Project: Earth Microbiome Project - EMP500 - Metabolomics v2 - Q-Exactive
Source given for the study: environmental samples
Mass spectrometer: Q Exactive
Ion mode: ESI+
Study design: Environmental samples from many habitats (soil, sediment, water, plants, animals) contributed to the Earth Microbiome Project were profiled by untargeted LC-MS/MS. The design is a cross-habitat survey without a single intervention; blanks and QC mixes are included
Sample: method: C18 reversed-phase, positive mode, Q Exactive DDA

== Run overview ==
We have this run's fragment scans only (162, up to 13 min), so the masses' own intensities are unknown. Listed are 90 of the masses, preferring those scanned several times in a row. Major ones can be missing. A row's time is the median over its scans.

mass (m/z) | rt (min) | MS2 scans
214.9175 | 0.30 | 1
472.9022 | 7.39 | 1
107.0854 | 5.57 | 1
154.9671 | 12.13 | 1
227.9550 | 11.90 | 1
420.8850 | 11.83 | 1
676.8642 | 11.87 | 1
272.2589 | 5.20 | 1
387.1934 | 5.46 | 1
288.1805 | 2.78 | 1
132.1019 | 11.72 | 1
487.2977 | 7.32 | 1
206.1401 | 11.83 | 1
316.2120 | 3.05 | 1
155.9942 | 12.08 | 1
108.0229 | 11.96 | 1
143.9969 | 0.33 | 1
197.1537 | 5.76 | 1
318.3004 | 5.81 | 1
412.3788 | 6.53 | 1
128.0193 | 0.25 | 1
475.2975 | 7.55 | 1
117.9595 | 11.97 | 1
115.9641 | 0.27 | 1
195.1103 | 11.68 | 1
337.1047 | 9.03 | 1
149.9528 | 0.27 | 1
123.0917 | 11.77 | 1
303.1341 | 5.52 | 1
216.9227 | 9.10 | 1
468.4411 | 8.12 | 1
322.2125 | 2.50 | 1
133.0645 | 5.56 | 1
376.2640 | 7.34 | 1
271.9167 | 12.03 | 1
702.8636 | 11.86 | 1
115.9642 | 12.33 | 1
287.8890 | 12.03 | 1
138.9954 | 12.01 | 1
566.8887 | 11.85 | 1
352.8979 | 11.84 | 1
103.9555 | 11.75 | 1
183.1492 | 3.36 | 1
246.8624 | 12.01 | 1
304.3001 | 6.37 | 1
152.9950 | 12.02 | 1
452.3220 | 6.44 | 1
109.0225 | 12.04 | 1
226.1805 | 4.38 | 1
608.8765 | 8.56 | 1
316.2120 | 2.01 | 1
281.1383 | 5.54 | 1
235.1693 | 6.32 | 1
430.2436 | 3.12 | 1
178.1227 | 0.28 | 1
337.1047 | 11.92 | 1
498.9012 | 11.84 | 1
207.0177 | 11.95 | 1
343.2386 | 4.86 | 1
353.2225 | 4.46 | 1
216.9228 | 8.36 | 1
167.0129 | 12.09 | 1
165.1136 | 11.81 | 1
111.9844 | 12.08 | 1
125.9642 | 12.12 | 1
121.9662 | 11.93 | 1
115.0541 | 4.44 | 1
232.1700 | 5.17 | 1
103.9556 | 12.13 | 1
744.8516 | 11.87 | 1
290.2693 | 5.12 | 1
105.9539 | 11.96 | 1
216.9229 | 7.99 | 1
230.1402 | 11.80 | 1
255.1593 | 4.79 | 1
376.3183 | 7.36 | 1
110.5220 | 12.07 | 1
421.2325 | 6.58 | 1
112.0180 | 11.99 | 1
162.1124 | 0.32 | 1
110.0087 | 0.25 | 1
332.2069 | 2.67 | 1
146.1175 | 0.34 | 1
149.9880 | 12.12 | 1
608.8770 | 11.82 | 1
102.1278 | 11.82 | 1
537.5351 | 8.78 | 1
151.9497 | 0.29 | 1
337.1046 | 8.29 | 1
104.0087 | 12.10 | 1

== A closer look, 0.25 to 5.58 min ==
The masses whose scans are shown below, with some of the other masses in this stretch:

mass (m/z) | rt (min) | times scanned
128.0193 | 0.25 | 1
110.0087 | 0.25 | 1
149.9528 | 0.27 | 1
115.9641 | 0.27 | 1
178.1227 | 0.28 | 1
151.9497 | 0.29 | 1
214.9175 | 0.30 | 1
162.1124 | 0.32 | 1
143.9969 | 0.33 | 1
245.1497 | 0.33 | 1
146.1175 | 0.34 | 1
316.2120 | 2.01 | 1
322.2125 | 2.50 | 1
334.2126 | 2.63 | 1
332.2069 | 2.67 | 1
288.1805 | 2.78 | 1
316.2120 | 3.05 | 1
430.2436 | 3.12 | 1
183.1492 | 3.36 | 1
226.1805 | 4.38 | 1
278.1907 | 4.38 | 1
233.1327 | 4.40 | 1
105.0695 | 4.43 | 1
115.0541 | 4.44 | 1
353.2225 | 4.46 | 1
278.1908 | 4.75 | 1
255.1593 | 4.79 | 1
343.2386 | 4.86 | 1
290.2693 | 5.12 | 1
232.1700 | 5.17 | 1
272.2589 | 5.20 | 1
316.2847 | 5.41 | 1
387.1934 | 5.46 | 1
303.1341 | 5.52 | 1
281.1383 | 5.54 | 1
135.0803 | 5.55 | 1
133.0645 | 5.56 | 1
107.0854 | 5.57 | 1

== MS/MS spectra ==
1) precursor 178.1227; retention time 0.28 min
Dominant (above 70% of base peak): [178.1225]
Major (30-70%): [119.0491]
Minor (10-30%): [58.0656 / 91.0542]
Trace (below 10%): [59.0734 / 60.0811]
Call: The ion is C11H16NO+. Confidence 1.00. Class: Benzene and substituted derivatives.
Peak formulas, by exact mass:
  58.0656: C3H8N+ (loss of C8H8O)
  91.0542: C7H7+ (loss of C4H9NO)
  119.0491: C8H7O+ (loss of C3H9N)
  178.1225: C11H16NO+ precursor
Possible structures for C11H16NO [M]+ (probability):
  (3-formylphenyl)methyl-trimethylazanium, C[N+](C)(C)Cc1cccc(C=O)c1, p=34%
  (2-formylphenyl)methyl-trimethylazanium, C[N+](C)(C)Cc1ccccc1C=O, p=27%
  trimethyl(phenacyl)azanium, C[N+](C)(C)CC(=O)c1ccccc1, p=16%
  (4-formylphenyl)methyl-trimethylazanium, C[N+](C)(C)Cc1ccc(C=O)cc1, p=4%
  something else, p=19%

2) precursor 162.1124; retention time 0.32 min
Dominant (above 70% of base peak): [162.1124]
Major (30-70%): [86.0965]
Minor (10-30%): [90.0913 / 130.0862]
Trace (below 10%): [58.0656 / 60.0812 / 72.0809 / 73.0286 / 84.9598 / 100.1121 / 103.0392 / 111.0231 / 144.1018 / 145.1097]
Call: The ion is C7H16NO3+. Confidence 1.00.
Peak formulas, by exact mass:
  58.0656: C3H8N+ (loss of C4H8O3)
  60.0812: C3H10N+ (loss of C4H6O3)
  72.0809: C4H10N+ (loss of C3H6O3)
  86.0965: C5H12N+ (loss of C2H4O3)
  90.0913: C4H12NO+ (loss of C3H4O2)
  100.1121: C6H14N+ (loss of CH2O3)
  130.0862: C6H12NO2+ (loss of CH4O)
  144.1018: C7H14NO2+ (loss of H2O)
  162.1124: C7H16NO3+ precursor

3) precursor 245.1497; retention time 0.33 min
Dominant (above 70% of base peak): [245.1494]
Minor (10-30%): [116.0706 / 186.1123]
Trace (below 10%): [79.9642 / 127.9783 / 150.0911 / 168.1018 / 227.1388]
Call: C11H21N2O4+; most likely C11H20N2O4 as [M+H]+. No structure assigned. Confidence 0.78.
Peak formulas, by exact mass:
  116.0706: C5H10NO2+ (loss of C6H11NO2)
  150.0911: C9H12NO+
  168.1018: C9H14NO2+ (loss of C2H7NO2)
  186.1123: C9H16NO3+ (loss of C2H5NO)
  227.1388: C11H19N2O3+ (loss of H2O)
  245.1494: C11H21N2O4+ precursor
Possible structures for C11H20N2O4 [M+H]+ (probability):
  CC(=O)NC1COC(CN2CCOCC2)C1O, p=20%
  CC(=O)NCC1C(O)C(O)C2CCC(CO)N21 (in silico), p=3%
  something else, p=77%

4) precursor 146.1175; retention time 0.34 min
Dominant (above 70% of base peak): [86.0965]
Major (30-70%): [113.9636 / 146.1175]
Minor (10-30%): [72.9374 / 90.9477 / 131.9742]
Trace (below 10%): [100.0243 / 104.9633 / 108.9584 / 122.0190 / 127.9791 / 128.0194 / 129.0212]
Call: The ion is C7H16NO2+. Confidence 0.99.
Peak formulas, by exact mass:
  86.0965: C5H12N+ (loss of C2H4O2)
  146.1175: C7H16NO2+ precursor

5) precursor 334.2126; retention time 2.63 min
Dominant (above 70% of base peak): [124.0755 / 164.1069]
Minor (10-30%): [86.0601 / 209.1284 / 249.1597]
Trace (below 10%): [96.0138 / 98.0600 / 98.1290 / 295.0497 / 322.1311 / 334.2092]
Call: C18H28N3O3+; most likely C18H27N3O3 as [M+H]+. No structure assigned. Confidence 0.92.
Peak formulas, by exact mass:
  86.0601: C4H8NO+
  98.0600: C5H8NO+
  124.0755: C7H10NO+
  164.1069: C10H14NO+ (loss of C8H14N2O2)
  209.1284: C11H17N2O2+ (loss of C7H11NO)
  249.1597: C14H21N2O2+ (loss of C4H7NO)
  334.2092: C18H28N3O3+ precursor
Possible structures for C18H27N3O3 [M+H]+ (probability):
  O=C1CCCN1C=CCC(CCN1CCCC1=O)N1CCCC1=O (in silico), p=7%
  O=C1CCCN1C1CC(N2CCCC2=O)CC(N2CCCC2=O)C1 (in silico), p=3%
  something else, p=90%

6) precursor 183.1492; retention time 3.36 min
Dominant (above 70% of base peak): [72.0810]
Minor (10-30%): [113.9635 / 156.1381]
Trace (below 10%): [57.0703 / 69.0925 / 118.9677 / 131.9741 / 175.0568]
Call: C10H19N2O+; most likely C10H18N2O as [M+H]+. No structure assigned. Confidence 0.96.
Peak formulas, by exact mass:
  57.0703: C4H9+ (loss of C6H10N2O)
  72.0810: C4H10N+ (loss of C6H9NO)
  156.1381: C9H18NO+ (loss of HCN)

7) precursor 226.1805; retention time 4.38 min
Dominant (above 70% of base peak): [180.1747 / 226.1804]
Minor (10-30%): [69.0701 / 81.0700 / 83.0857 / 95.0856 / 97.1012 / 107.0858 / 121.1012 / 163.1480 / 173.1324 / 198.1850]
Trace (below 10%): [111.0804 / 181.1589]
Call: The ion is C13H24NO2+. Confidence 1.00.
Peak formulas, by exact mass:
  69.0701: C5H9+ (loss of C8H15NO2)
  81.0700: C6H9+ (loss of C7H15NO2)
  83.0857: C6H11+ (loss of C7H13NO2)
  95.0856: C7H11+ (loss of C6H13NO2)
  97.1012: C7H13+ (loss of C6H11NO2)
  107.0858: C8H11+ (loss of C5H13NO2)
  111.0804: C7H11O+ (loss of C6H13NO)
  121.1012: C9H13+ (loss of C4H11NO2)
  163.1480: C12H19+ (loss of CH5NO2)
  173.1324: C13H17+ (loss of 2 H2O + NH3)
  180.1747: C12H22N+ (loss of CH2O2)
  181.1589: C12H21O+ (loss of CH3NO)
  198.1850: C12H24NO+ (loss of CO)
  226.1804: C13H24NO2+ precursor
Possible structures (probability):
  13-amino-13-oxotridecanoic acid, NC(=O)CCCCCCCCCCCC(=O)O as [M+H-H2O]+ (in silico), p=9%
  azacyclotetradecane-2,14-dione, O=C1CCCCCCCCCCCC(=O)N1 as [M+H]+, p=3%
  12-(methylamino)-12-oxododecanoic acid, CNC(=O)CCCCCCCCCCC(=O)O as [M+H-H2O]+, p=3%
  something else, p=85%

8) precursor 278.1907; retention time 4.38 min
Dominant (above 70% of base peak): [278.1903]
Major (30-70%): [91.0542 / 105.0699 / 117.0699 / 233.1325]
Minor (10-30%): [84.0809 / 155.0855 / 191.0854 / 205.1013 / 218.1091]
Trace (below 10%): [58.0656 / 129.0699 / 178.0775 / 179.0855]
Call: [M+H]+ of Amitriptyline (C20H23N); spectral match. CN(C)CCC=C1c2ccccc2CCc2ccccc21.
Peak formulas, by exact mass:
  58.0656: C3H8N+ dimethyliminium
  84.0809: C5H10N+ (loss of C15H14)
  91.0542: C7H7+ benzyl/tropylium
  105.0699: C8H9+ (loss of C12H15N)
  117.0699: C9H9+ (loss of C11H15N)
  129.0699: C10H9+ (loss of C10H15N)
  155.0855: C12H11+ (loss of C8H13N)
  179.0855: C14H11+ (loss of C6H13N)
  191.0854: C15H11+ (loss of C5H13N)
  205.1013: C16H13+ (*C=C1c2ccccc2CCc2ccccc21)
  218.1091: C17H14+•
  233.1325: C18H17+ (loss of C2H7N)
  278.1903: C20H24N+ precursor

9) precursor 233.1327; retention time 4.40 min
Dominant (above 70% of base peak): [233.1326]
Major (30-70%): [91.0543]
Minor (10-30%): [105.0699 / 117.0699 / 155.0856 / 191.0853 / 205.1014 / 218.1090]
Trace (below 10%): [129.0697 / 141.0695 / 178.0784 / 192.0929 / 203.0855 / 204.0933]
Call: The ion is C18H17+. Confidence 1.00.
Peak formulas, by exact mass:
  91.0543: C7H7+ (loss of C11H10)
  105.0699: C8H9+ (loss of C10H8)
  117.0699: C9H9+ (loss of C9H8)
  155.0856: C12H11+ (loss of C6H6)
  191.0853: C15H11+ (loss of C3H6)
  203.0855: C16H11+ (loss of C2H6)
  205.1014: C16H13+ (loss of C2H4)
  218.1090: C17H14+•
  233.1326: C18H17+ precursor

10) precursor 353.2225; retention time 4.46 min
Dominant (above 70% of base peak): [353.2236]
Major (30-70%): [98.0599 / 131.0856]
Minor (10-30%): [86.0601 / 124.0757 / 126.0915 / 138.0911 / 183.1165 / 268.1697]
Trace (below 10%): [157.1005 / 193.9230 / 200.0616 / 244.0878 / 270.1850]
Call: The ion is C22H29N2O2+. Confidence 0.99.
Peak formulas, by exact mass:
  86.0601: C4H8NO+
  98.0599: C5H8NO+
  124.0757: C7H10NO+
  126.0915: C7H12NO+
  131.0856: C10H11+
  138.0911: C8H12NO+
  157.1005: C12H13+ (loss of C10H16N2O2)
  183.1165: C14H15+ (loss of C8H14N2O2)
  268.1697: C18H22NO+ (loss of C4H7NO)
  270.1850: C18H24NO+ (loss of C4H5NO)
  353.2236: C22H29N2O2+ precursor

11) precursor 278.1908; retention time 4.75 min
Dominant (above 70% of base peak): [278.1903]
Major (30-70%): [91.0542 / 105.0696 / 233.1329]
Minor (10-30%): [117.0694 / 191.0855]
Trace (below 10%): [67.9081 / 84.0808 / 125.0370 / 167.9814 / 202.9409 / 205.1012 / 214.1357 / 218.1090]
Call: The ion is C20H24N+. Confidence 1.00.
Peak formulas, by exact mass:
  84.0808: C5H10N+ (loss of C15H14)
  91.0542: C7H7+ (loss of C13H17N)
  105.0696: C8H9+ (loss of C12H15N)
  117.0694: C9H9+ (loss of C11H15N)
  191.0855: C15H11+ (loss of C5H13N)
  205.1012: C16H13+ (loss of C4H11N)
  218.1090: C17H14+•
  233.1329: C18H17+ (loss of C2H7N)
  278.1903: C20H24N+ precursor

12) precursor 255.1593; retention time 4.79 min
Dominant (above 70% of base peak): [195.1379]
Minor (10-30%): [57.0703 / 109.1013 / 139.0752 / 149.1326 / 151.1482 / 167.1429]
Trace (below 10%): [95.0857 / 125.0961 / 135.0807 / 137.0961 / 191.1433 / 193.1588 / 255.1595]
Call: The ion is C14H23O4+. Confidence 0.99.
Peak formulas, by exact mass:
  57.0703: C4H9+ (loss of C10H14O4)
  95.0857: C7H11+ (loss of C7H12O4)
  109.1013: C8H13+ (loss of C6H10O4)
  125.0961: C8H13O+ (loss of C6H10O3)
  135.0807: C9H11O+ (loss of C5H12O3)
  137.0961: C9H13O+ (loss of C5H10O3)
  139.0752: C8H11O2+ (loss of C6H12O2)
  149.1326: C11H17+ (loss of C3H6O4)
  151.1482: C11H19+ (loss of C3H4O4)
  167.1429: C11H19O+ (loss of C3H4O3)
  191.1433: C13H19O+ (loss of CH2O2 + H2O)
  193.1588: C13H21O+ (loss of CH2O3)
  195.1379: C12H19O2+ (loss of C2H4O2)
  255.1595: C14H23O4+ precursor

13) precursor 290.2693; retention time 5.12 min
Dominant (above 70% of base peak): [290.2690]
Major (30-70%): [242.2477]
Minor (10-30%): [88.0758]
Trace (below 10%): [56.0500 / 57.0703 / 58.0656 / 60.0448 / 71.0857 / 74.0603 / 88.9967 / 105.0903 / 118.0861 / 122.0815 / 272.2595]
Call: The ion is C16H36NO3+. Confidence 0.99. Class: Organonitrogen compounds.
Peak formulas, by exact mass:
  56.0500: C3H6N+
  57.0703: C4H9+
  58.0656: C3H8N+
  74.0603: C3H8NO+
  88.0758: C4H10NO+
  118.0861: C5H12NO2+ (loss of C11H24O)
  122.0815: C4H12NO3+ (loss of C12H24)
  242.2477: C15H32NO+ (loss of CH4O2)
  290.2690: C16H36NO3+ precursor

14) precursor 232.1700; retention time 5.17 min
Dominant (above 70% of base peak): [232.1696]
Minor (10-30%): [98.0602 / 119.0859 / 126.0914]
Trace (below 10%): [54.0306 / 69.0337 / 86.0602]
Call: C15H22NO+; most likely C15H21NO as [M+H]+. No structure assigned. Confidence 0.96.
Peak formulas, by exact mass:
  69.0337: C4H5O+ (loss of C11H17N)
  86.0602: C4H8NO+ (loss of C11H14)
  98.0602: C5H8NO+ (loss of C10H14)
  119.0859: C9H11+ (loss of C6H11NO)
  126.0914: C7H12NO+ (loss of C8H10)
  232.1696: C15H22NO+ precursor

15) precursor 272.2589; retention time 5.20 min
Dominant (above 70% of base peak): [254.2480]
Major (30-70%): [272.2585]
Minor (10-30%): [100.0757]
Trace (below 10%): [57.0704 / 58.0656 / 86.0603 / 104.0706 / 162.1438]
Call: C16H34NO2+; most likely C16H33NO2 as [M+H]+. No structure assigned. Confidence 0.80.
Peak formulas, by exact mass:
  57.0704: C4H9+
  86.0603: C4H8NO+ (loss of C12H26O)
  100.0757: C5H10NO+ (loss of C11H24O)
  104.0706: C4H10NO2+ (loss of C12H24)
  254.2480: C16H32NO+ (loss of H2O)
  272.2585: C16H34NO2+ precursor
Possible structures for C16H33NO2 [M+H]+ (probability):
  CCCCCCCCCCCCN1CCOC(O)C1 (in silico), p=11%
  something else, p=89%

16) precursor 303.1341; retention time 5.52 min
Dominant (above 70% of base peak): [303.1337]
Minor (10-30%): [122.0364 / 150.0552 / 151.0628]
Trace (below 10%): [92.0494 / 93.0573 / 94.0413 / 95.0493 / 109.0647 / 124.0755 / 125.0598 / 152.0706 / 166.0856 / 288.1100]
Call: The ion is C16H19N2O4+. Confidence 0.99.
Peak formulas, by exact mass:
  92.0494: C6H6N+
  93.0573: C6H7N+•
  94.0413: C6H6O+•
  95.0493: C6H7O+
  109.0647: C7H9O+ (loss of C9H10N2O3)
  122.0364: C7H6O2+•
  124.0755: C7H10NO+ (loss of C9H9NO3)
  125.0598: C7H9O2+ (loss of C9H10N2O2)
  150.0552: C8H8NO2+ (loss of C8H11NO2)
  151.0628: C8H9NO2+•
  152.0706: C8H10NO2+ (loss of C8H9NO2)
  166.0856: C9H12NO2+ (loss of C7H7NO2)
  288.1100: C15H16N2O4+•
  303.1337: C16H19N2O4+ precursor

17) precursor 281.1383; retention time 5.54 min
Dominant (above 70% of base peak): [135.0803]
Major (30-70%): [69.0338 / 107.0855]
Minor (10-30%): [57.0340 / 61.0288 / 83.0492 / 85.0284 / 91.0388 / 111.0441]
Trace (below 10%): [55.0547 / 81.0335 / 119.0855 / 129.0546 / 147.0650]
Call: The ion is C15H21O5+. Confidence 1.00.
Peak formulas, by exact mass:
  55.0547: C4H7+
  57.0340: C3H5O+
  61.0288: C2H5O2+
  69.0338: C4H5O+
  81.0335: C5H5O+
  83.0492: C5H7O+ (loss of C10H14O4)
  85.0284: C4H5O2+ (loss of C11H16O3)
  91.0388: C3H7O3+ (loss of C12H14O2)
  107.0855: C8H11+ (loss of C7H10O5)
  111.0441: C6H7O2+ (loss of C9H14O3)
  119.0855: C9H11+ (loss of C6H10O5)
  129.0546: C6H9O3+ (loss of C9H12O2)
  135.0803: C9H11O+ (loss of C6H10O4)
  147.0650: C6H11O4+ (loss of C9H10O)
Possible structures for C15H22O6 [M+H-H2O]+ (probability):
  Cc1ccc(C2OC(CO)C(O)C(C(O)CO)O2)cc1C, p=27%
  Cc1ccc(C2OCC(O)C(C(O)C(O)CO)O2)cc1C, p=9%
  Cc1ccc(C2OCC(O)C(C(O)C(O)CO)O2)c(C)c1, p=7%
  something else, p=57%

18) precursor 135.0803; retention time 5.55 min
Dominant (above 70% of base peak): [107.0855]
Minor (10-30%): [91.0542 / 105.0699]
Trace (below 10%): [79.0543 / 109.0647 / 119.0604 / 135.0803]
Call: The ion is C9H11O+. Confidence 1.00.
Peak formulas, by exact mass:
  91.0542: C7H7+ (loss of C2H4O)
  105.0699: C8H9+ (loss of CH2O)
  107.0855: C8H11+ (loss of CO)
  109.0647: C7H9O+ (loss of C2H2)
  135.0803: C9H11O+ precursor

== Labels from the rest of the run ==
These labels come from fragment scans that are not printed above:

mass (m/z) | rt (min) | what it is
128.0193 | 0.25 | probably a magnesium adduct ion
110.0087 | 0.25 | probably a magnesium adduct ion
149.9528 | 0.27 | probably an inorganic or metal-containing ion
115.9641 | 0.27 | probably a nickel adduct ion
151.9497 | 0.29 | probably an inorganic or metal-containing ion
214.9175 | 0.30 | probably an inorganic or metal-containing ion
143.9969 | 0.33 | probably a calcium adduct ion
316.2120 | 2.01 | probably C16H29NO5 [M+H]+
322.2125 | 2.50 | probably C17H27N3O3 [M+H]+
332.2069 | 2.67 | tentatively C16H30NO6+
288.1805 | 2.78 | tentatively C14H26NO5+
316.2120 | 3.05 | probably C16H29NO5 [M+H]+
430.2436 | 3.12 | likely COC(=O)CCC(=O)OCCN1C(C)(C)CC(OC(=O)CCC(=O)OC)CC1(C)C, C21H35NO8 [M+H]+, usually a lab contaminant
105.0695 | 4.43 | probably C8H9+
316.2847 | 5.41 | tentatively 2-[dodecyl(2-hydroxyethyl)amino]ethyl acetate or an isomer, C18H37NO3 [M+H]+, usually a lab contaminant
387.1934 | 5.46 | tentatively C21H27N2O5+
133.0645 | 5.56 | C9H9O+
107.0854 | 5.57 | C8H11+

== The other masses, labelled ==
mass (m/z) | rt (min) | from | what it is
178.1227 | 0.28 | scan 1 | C11H16NO+
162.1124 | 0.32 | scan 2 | C7H16NO3+
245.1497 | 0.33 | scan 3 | probably C11H20N2O4 [M+H]+
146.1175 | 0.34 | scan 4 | C7H16NO2+
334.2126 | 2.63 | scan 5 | probably C18H27N3O3 [M+H]+
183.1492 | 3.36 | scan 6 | probably C10H18N2O [M+H]+
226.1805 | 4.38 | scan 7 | C13H24NO2+
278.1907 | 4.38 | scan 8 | putatively Amitriptyline, C20H23N [M+H]+
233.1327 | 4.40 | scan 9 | C18H17+
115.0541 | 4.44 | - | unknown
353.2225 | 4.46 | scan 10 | C22H29N2O2+
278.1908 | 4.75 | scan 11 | C20H24N+
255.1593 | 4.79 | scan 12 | C14H23O4+
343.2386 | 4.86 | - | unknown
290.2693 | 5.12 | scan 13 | C16H36NO3+
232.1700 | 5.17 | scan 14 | probably C15H21NO [M+H]+
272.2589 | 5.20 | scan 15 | probably C16H33NO2 [M+H]+
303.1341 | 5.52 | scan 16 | C16H19N2O4+
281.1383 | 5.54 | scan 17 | C15H21O5+
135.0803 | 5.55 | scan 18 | C9H11O+